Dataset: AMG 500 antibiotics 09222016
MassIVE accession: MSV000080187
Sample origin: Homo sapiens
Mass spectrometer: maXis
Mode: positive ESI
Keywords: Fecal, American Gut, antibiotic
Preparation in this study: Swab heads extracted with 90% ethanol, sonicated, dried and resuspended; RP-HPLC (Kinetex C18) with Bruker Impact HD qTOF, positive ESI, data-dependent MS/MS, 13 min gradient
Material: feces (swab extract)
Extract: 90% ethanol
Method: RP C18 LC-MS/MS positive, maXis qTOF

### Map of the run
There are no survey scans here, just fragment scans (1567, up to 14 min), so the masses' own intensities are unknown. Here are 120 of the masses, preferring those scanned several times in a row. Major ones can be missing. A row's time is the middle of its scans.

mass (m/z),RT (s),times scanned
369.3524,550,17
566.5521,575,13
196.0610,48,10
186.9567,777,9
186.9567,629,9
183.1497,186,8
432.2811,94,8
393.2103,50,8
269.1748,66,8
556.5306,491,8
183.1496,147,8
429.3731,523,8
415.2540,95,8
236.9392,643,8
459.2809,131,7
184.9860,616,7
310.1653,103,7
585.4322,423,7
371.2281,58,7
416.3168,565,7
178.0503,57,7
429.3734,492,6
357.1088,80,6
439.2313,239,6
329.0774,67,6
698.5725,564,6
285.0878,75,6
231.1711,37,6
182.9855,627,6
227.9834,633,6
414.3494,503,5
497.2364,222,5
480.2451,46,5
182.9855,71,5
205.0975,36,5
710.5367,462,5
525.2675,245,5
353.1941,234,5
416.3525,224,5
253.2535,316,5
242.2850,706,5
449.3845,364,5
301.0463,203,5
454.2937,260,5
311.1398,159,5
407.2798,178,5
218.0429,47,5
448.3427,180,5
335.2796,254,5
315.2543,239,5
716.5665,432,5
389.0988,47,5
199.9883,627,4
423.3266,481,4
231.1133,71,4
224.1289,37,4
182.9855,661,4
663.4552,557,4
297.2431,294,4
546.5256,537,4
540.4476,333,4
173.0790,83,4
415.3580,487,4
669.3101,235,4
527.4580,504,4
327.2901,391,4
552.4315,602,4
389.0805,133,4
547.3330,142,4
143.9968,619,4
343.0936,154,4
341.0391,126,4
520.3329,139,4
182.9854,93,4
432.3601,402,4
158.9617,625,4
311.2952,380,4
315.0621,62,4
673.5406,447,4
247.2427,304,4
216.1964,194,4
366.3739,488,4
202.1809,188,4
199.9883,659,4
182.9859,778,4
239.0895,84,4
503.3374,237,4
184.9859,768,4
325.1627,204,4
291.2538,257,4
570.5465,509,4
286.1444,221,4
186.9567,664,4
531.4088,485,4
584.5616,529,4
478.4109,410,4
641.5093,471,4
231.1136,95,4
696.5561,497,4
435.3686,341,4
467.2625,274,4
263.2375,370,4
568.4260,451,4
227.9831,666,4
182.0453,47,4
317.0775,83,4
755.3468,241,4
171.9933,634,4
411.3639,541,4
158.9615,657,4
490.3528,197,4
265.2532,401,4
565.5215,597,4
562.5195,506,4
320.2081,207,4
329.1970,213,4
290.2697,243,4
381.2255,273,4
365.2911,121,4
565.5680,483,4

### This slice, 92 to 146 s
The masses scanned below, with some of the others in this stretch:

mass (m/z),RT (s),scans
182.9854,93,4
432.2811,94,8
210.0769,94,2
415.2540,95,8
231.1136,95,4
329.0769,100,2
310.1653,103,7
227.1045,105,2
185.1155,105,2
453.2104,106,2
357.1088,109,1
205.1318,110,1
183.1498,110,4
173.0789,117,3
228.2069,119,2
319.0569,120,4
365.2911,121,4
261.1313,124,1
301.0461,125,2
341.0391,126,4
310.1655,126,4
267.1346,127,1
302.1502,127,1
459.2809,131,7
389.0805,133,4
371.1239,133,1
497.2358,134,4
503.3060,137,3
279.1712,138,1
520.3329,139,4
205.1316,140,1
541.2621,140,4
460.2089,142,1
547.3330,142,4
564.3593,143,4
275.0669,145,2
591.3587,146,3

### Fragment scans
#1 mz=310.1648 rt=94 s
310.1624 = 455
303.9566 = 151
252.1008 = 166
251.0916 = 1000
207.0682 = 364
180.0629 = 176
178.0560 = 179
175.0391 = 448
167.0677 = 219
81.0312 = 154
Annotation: Best ion formula, uncertain: C16H24NO5+.

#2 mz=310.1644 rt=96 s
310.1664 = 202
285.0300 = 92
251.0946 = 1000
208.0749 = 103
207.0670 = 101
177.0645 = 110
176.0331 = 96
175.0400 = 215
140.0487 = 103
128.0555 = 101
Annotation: Best ion formula, uncertain: C16H24NO5+. Some main peaks are unassigned, so the spectrum may be mixed.

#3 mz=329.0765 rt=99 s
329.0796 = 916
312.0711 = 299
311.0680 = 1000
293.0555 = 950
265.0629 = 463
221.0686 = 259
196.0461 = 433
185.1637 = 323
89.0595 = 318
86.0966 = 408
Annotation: Mass differences fit 2 H2O to 293.0555. Low-mass fragments fit 89.0595 C4H9O2+, 86.0966 C5H12N+. Often a marker: 89.0595 (polyethylene glycol unit), 86.0966 (leucine or isoleucine immonium); isomers are possible.

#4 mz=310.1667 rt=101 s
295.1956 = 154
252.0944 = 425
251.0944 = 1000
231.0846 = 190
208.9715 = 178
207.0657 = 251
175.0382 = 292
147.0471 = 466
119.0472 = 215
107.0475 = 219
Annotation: Best ion formula, uncertain: C16H24NO5+. Some main peaks are unassigned, so the spectrum may be mixed.

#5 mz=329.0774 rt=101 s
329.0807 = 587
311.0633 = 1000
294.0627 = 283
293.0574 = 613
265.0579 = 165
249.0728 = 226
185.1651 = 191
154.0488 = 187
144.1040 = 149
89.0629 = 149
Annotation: No confident match or formula.

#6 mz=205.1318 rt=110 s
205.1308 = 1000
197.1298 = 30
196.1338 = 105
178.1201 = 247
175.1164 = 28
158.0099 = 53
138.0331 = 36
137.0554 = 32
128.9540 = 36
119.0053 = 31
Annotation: Ion formula C10H18N2NaO+; adduct and structure open. This scan alone may not settle the call.

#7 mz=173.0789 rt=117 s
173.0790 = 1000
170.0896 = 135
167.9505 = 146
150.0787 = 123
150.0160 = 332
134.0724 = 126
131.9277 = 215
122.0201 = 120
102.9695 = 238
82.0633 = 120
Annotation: Likely inorganic or metal-containing ion. This scan alone may not settle the call. (p = 0.71)

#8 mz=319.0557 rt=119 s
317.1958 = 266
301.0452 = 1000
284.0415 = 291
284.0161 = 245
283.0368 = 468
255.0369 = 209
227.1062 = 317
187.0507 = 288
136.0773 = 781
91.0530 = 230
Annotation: Mass differences fit H2O to 301.0452.

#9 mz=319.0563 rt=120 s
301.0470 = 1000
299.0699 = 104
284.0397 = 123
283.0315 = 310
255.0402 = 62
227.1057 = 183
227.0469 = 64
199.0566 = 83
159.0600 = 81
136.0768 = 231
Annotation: Best ion formula, uncertain: C14H11N2O7+. Another ion of the same compound would help confirm this. (p = 0.71).
Assigned peaks: 255.0402 = C13H7N2O4+ (CH2O2 + H2O lost) | 301.0470 = C14H9N2O6+ (H2O lost)

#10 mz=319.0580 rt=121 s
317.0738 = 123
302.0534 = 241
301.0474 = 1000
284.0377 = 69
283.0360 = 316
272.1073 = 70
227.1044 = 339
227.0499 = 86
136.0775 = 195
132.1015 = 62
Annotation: Mass differences fit H2O to 301.0474, 2 H2O to 283.0360.

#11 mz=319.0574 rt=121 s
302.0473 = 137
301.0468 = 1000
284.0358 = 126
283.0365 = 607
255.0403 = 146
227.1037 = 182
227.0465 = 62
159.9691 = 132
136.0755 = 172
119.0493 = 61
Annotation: Tentative formulas, best first: C9H16N2NaO7S+ 0.67. Top candidate: [M+Na]+ of C9H16N2O7S. Assuming C9H16N2NaO7S+: fragments: 301.0468 C9H14N2NaO6S+, 255.0403 C8H12N2NaO4S+, 227.0465 C7H12N2NaO3S+, 159.9691 C4H2NO4S+, 136.0755 C8H10NO+, 119.0493 C8H7O+. Mass differences fit H2O to 301.0468, 2 H2O to 283.0365, CH2O2 + H2O to 255.0403.

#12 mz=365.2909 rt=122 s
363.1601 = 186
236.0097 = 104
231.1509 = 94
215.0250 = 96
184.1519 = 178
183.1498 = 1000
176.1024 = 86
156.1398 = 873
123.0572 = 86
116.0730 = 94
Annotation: Best ion formula, uncertain: C20H37N4O2+. This scan alone may not settle the call.

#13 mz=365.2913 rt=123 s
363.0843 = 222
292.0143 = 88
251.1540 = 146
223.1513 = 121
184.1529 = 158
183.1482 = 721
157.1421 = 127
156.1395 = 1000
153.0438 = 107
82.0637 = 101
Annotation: Best ion formula, uncertain: C20H37N4O2+. This scan alone may not settle the call.

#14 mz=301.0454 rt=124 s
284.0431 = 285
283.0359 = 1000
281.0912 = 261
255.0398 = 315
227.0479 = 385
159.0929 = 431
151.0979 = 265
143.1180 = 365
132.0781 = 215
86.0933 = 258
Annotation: Best ion formula, uncertain: C14H9N2O6+. Some main peaks are unassigned, so the spectrum may be mixed.

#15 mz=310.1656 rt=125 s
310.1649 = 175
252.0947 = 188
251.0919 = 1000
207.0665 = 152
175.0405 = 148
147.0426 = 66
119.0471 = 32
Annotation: Best ion formula, uncertain: C16H24NO5+. This spectrum alone may not be enough to confirm it. (p = 0.65).
Assigned peaks: 251.0919 = C13H15O5+ (C3H9N lost) | 310.1649 = precursor

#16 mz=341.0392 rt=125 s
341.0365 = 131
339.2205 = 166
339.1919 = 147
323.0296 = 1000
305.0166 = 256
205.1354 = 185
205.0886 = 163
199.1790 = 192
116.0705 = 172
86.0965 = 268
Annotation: Mass differences fit 2 H2O to 305.0166. Low-mass fragments fit 116.0705 C5H10NO2+, 86.0965 C5H12N+. Often a marker: 86.0965 (leucine or isoleucine immonium); isomers are possible.

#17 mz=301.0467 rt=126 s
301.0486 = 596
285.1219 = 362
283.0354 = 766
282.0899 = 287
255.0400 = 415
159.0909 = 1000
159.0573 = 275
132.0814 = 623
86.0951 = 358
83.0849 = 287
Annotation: Mass differences fit H2O to 283.0354, CH2O2 to 255.0400. Low-mass fragments fit 159.0909 C10H11N2+, 83.0849 C6H11+. Often a marker: 159.0909 (tryptophan immonium); isomers are possible.

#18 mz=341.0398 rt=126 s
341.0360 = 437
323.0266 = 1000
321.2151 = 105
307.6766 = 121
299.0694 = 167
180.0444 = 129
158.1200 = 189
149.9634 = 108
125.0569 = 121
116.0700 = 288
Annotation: Low-mass fragments fit 116.0700 C5H10NO2+.

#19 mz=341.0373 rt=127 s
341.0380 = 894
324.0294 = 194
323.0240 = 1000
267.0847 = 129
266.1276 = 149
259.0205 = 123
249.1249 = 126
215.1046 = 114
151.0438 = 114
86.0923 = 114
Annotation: No annotation.

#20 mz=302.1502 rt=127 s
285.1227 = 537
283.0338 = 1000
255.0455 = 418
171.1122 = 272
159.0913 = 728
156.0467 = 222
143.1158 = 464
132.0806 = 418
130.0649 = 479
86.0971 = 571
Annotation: Best ion formula, uncertain: C16H20N3O3+.

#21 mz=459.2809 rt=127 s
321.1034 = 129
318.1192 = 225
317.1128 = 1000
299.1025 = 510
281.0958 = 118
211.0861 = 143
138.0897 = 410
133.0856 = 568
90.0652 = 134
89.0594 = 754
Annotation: Ion formula C20H43O11+; adduct and structure open. This scan alone may not settle the call. Some main peaks are unassigned, so the spectrum may be mixed.

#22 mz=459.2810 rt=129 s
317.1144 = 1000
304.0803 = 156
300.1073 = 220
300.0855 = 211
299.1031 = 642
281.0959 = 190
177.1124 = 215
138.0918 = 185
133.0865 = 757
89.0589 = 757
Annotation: Ion formula C20H43O11+; adduct and structure open. Some main peaks are unassigned, so the spectrum may be mixed.

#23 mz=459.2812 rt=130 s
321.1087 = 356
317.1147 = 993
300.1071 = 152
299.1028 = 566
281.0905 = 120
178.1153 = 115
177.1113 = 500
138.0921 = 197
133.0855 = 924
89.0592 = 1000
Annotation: Low-mass fragments fit 138.0921 C8H12NO+, 89.0592 C4H9O2+. Often a marker: 89.0592 (polyethylene glycol unit); isomers are possible.

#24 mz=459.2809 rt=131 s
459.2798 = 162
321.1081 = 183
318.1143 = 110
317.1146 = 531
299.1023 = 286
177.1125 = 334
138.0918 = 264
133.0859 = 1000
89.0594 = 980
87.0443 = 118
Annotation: [M+H]+ of C20H42O11, probably decaethylene glycol, OCCOCCOCCOCCOCCOCCOCCOCCOCCOCCO. (p = 0.82). Likely class: Organooxygen compounds.
Ranked candidates for C20H42O11 [M+H]+: decaethylene glycol, OCCOCCOCCOCCOCCOCCOCCOCCOCCOCCO (82%) | other (18%)
Assigned peaks: 87.0443 = C4H7O2+ | 89.0594 = C4H9O2+ (*CCOCCO) | 133.0859 = C6H13O3+ (*CCOCCOCCO) | 177.1125 = C8H17O4+ (*CCOCCOCCOCCO) | 459.2798 = precursor

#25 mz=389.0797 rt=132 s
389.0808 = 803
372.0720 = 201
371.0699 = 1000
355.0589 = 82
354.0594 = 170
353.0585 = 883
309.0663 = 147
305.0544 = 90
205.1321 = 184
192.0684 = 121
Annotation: Tentative formulas, best first: C18H17N2O6S+ 0.23. Mass differences fit H2O to 371.0699, 2 H2O to 353.0585.

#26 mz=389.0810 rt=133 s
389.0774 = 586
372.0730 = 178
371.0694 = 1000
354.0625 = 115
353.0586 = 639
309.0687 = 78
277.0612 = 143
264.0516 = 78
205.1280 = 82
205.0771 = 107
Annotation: Tentative formulas, best first: C18H17N2O6S+ 0.60. Top candidate: [M+H]+ of C18H16N2O6S. Assuming C18H17N2O6S+: assigned product ions: 371.0694 C18H15N2O5S+, 353.0586 C18H13N2O4S+, 309.0687 C17H13N2O2S+, 277.0612 C16H9N2O3+, 264.0516 C12H10NO6+. Mass differences fit H2O to 371.0694, 2 H2O to 353.0586.

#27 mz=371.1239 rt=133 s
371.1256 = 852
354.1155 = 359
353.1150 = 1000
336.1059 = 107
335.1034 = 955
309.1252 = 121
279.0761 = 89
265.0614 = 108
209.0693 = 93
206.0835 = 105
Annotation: Best ion formula, uncertain: C19H19N2O6+. (p = 0.83).
Assigned peaks: 206.0835 = C14H10N2+• | 265.0614 = C15H9N2O3+ | 279.0761 = C16H11N2O3+ (C3H8O3 lost) | 309.1252 = C18H17N2O3+ (CH2O3 lost) | 335.1034 = C19H15N2O4+ (2 H2O lost) | 353.1150 = C19H17N2O5+ (H2O lost) | 371.1256 = precursor

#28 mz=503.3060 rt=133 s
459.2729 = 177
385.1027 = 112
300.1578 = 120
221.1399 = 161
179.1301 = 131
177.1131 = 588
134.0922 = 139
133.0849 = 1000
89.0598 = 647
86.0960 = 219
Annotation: Low-mass fragments fit 89.0598 C4H9O2+, 86.0960 C5H12N+. Often a marker: 89.0598 (polyethylene glycol unit), 86.0960 (leucine or isoleucine immonium); isomers are possible.

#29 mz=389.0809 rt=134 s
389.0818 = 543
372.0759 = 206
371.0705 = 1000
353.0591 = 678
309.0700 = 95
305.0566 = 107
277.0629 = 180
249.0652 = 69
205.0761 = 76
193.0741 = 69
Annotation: Tentative formulas, best first: C18H17N2O6S+ 0.66. Top candidate: [M+H]+ of C18H16N2O6S. Assuming C18H17N2O6S+: assigned ions: 371.0705 C18H15N2O5S+, 353.0591 C18H13N2O4S+, 309.0700 C17H13N2O2S+, 305.0566 C17H9N2O4+, 277.0629 C13H13N2O3S+, 249.0652 C15H9N2O2+, 205.0761 C14H9N2+. Mass differences fit H2O to 371.0705, 2 H2O to 353.0591.

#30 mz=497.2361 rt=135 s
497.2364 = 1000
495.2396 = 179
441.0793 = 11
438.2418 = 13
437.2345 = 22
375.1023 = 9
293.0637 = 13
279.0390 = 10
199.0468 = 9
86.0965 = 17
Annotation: Comes out with scan 24, and together they fit one molecule, C20H42O11, as [M+H]+ there and [M+K]+ here. The ion is then C20H42KO11+.

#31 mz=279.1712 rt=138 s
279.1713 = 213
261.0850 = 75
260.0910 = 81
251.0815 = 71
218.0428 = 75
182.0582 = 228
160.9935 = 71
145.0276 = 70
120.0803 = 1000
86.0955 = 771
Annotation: Ion C15H23N2O3+, likely [M+H]+ of C15H22N2O3; structure open. (p = 0.84). Likely class: Carboxylic acids and derivatives.
Assigned peaks: 86.0955 = C5H12N+ | 120.0803 = C8H10N+ | 145.0276 = C9H5O2+ | 279.1713 = precursor

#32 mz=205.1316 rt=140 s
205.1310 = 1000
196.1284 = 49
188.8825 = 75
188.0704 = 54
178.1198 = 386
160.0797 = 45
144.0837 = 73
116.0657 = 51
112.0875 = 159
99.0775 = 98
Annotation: Ion C10H18N2NaO+, likely [M+Na]+ of C10H18N2O; structure open. Another ion of the same compound would help confirm this. (p = 0.86).
Assigned peaks: 178.1198 = C9H17NNaO+ (HCN lost) | 205.1310 = precursor

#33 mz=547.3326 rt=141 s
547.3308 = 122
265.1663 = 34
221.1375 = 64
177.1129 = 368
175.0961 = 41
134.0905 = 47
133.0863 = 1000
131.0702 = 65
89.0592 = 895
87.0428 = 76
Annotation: [M+H]+ of C24H50O13, probably dodecaethylene glycol, OCCOCCOCCOCCOCCOCCOCCOCCOCCOCCOCCOCCO. (p = 0.70). Likely class: Organooxygen compounds.
Ranked candidates for C24H50O13 [M+H]+: dodecaethylene glycol, OCCOCCOCCOCCOCCOCCOCCOCCOCCOCCOCCOCCO (70%) | other (30%)
Assigned peaks: 89.0592 = C4H9O2+ (*CCOCCO) | 131.0702 = C6H11O3+ | 133.0863 = C6H13O3+ (*CCOCCOCCO) | 175.0961 = C8H15O4+ | 177.1129 = C8H17O4+ (*CCOCCOCCOCCO) | 221.1375 = C10H21O5+ (*CCOCCOCCOCCOCCO) | 547.3308 = precursor

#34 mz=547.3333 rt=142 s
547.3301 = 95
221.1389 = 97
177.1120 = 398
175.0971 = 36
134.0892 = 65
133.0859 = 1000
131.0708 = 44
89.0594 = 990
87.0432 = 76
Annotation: [M+H]+ of C24H50O13, probably dodecaethylene glycol, OCCOCCOCCOCCOCCOCCOCCOCCOCCOCCOCCOCCO. (p = 0.70). Likely class: Organooxygen compounds.
Ranked candidates for C24H50O13 [M+H]+: dodecaethylene glycol, OCCOCCOCCOCCOCCOCCOCCOCCOCCOCCOCCOCCO (70%) | other (30%)
Assigned peaks: 87.0432 = C4H7O2+ | 89.0594 = C4H9O2+ (*CCOCCO) | 131.0708 = C6H11O3+ | 133.0859 = C6H13O3+ (*CCOCCOCCO) | 177.1120 = C8H17O4+ (*CCOCCOCCOCCO) | 221.1389 = C10H21O5+ (*CCOCCOCCOCCOCCO) | 547.3301 = precursor

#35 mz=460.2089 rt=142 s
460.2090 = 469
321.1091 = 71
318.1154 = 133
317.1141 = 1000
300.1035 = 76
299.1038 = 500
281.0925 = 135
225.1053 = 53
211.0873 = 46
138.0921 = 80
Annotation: Best ion formula, uncertain: C23H30N3O7+. (p = 0.73).
Assigned peaks: 138.0921 = C8H12NO+ | 211.0873 = C13H11N2O+ | 281.0925 = C16H13N2O3+ | 299.1038 = C16H15N2O4+ | 300.1035 = C20H14NO2+ | 317.1141 = C16H17N2O5+ | 321.1091 = C15H17N2O6+ | 460.2090 = precursor

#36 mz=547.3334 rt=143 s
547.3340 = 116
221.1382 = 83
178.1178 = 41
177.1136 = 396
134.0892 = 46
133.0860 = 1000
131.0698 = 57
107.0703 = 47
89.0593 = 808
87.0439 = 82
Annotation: [M+H]+ of C24H50O13, probably dodecaethylene glycol, OCCOCCOCCOCCOCCOCCOCCOCCOCCOCCOCCOCCO. (p = 0.70). Likely class: Organooxygen compounds.
Ranked candidates for C24H50O13 [M+H]+: dodecaethylene glycol, OCCOCCOCCOCCOCCOCCOCCOCCOCCOCCOCCOCCO (70%) | other (30%)
Assigned peaks: 87.0439 = C4H7O2+ | 89.0593 = C4H9O2+ (*CCOCCO) | 107.0703 = C4H11O3+ (*OCCOCCO) | 131.0698 = C6H11O3+ | 133.0860 = C6H13O3+ (*CCOCCOCCO) | 221.1382 = C10H21O5+ (*CCOCCOCCOCCOCCO) | 547.3340 = precursor

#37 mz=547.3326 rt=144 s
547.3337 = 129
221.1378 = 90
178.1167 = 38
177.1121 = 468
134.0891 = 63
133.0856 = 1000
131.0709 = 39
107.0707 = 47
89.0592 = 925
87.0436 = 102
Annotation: [M+H]+ of C24H50O13, probably dodecaethylene glycol, OCCOCCOCCOCCOCCOCCOCCOCCOCCOCCOCCOCCO. (p = 0.71). Likely class: Organooxygen compounds.
Ranked candidates for C24H50O13 [M+H]+: dodecaethylene glycol, OCCOCCOCCOCCOCCOCCOCCOCCOCCOCCOCCOCCO (71%) | other (29%)
Assigned peaks: 87.0436 = C4H7O2+ | 89.0592 = C4H9O2+ (*CCOCCO) | 107.0707 = C4H11O3+ (*OCCOCCO) | 133.0856 = C6H13O3+ (*CCOCCOCCO) | 177.1121 = C8H17O4+ (*CCOCCOCCOCCO) | 221.1378 = C10H21O5+ (*CCOCCOCCOCCOCCO) | 547.3337 = precursor

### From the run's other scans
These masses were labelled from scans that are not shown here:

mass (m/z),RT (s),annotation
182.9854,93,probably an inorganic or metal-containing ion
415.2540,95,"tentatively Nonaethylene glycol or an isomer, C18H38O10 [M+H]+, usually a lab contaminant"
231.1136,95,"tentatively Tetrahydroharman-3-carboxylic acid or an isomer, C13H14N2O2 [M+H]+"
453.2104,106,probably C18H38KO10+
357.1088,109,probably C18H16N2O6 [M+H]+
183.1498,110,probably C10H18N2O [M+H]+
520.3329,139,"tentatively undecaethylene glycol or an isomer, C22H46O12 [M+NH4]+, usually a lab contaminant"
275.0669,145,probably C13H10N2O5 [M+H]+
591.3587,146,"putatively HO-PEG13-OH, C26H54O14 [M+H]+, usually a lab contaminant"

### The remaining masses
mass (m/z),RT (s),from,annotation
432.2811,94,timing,"probably [M+NH4]+ of the molecule that gives 415.2540 (tentatively Nonaethylene glycol or an isomer), usually a lab contaminant"
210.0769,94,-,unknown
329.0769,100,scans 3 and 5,unknown
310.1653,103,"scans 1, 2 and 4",tentatively C16H24NO5+
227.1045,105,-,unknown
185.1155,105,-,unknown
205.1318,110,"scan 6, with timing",probably [M+Na]+ of the molecule that gives 183.1498 (C10H18N2O)
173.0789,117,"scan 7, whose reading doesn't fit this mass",unknown
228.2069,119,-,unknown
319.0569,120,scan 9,tentatively C14H11N2O7+
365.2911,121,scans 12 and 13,tentatively C20H37N4O2+
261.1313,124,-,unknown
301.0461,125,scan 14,tentatively C14H9N2O6+ (the spectrum may be mixed)
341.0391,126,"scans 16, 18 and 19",unknown
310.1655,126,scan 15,tentatively C16H24NO5+
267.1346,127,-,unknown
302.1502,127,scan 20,tentatively C16H20N3O3+
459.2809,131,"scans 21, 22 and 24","likely decaethylene glycol, C20H42O11 [M+H]+, usually a lab contaminant"
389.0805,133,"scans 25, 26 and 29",unknown
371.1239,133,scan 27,tentatively C19H19N2O6+
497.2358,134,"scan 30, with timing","probably [M+K]+ of the molecule that gives 459.2809 (likely decaethylene glycol), usually a lab contaminant"
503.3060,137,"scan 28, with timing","probably [M+H]+ of the molecule that gives 520.3329 (tentatively undecaethylene glycol or an isomer), usually a lab contaminant"
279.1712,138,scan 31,probably C15H22N2O3 [M+H]+
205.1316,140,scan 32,probably C10H18N2O [M+Na]+
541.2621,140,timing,"probably [M+K]+ of the molecule that gives 520.3329 (tentatively undecaethylene glycol or an isomer), usually a lab contaminant"
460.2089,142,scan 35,tentatively C23H30N3O7+
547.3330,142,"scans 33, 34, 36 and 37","likely dodecaethylene glycol, C24H50O13 [M+H]+, usually a lab contaminant"
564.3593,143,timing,"probably [M+NH4]+ of the molecule that gives 547.3330 (likely dodecaethylene glycol), usually a lab contaminant"

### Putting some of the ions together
- At 95 s, 2 masses probably come from one molecule, tentatively Nonaethylene glycol or an isomer (C18H38O10), usually a lab contaminant: 415.2540 [M+H]+ and 432.2811 [M+NH4]+.
- At 110 s, 2 masses probably come from one molecule, C10H18N2O: 183.1498 [M+H]+ and 205.1318 [M+Na]+.
- At 131 s, 2 masses probably come from one molecule, likely decaethylene glycol (C20H42O11), usually a lab contaminant: 459.2809 [M+H]+ and 497.2358 [M+K]+.
- At 139 s, 3 masses probably come from one molecule, tentatively undecaethylene glycol or an isomer (C22H46O12), usually a lab contaminant: 520.3329 [M+NH4]+, 503.3060 [M+H]+ and 541.2621 [M+K]+.
- At 142 s, 2 masses probably come from one molecule, likely dodecaethylene glycol (C24H50O13), usually a lab contaminant: 547.3330 [M+H]+ and 564.3593 [M+NH4]+.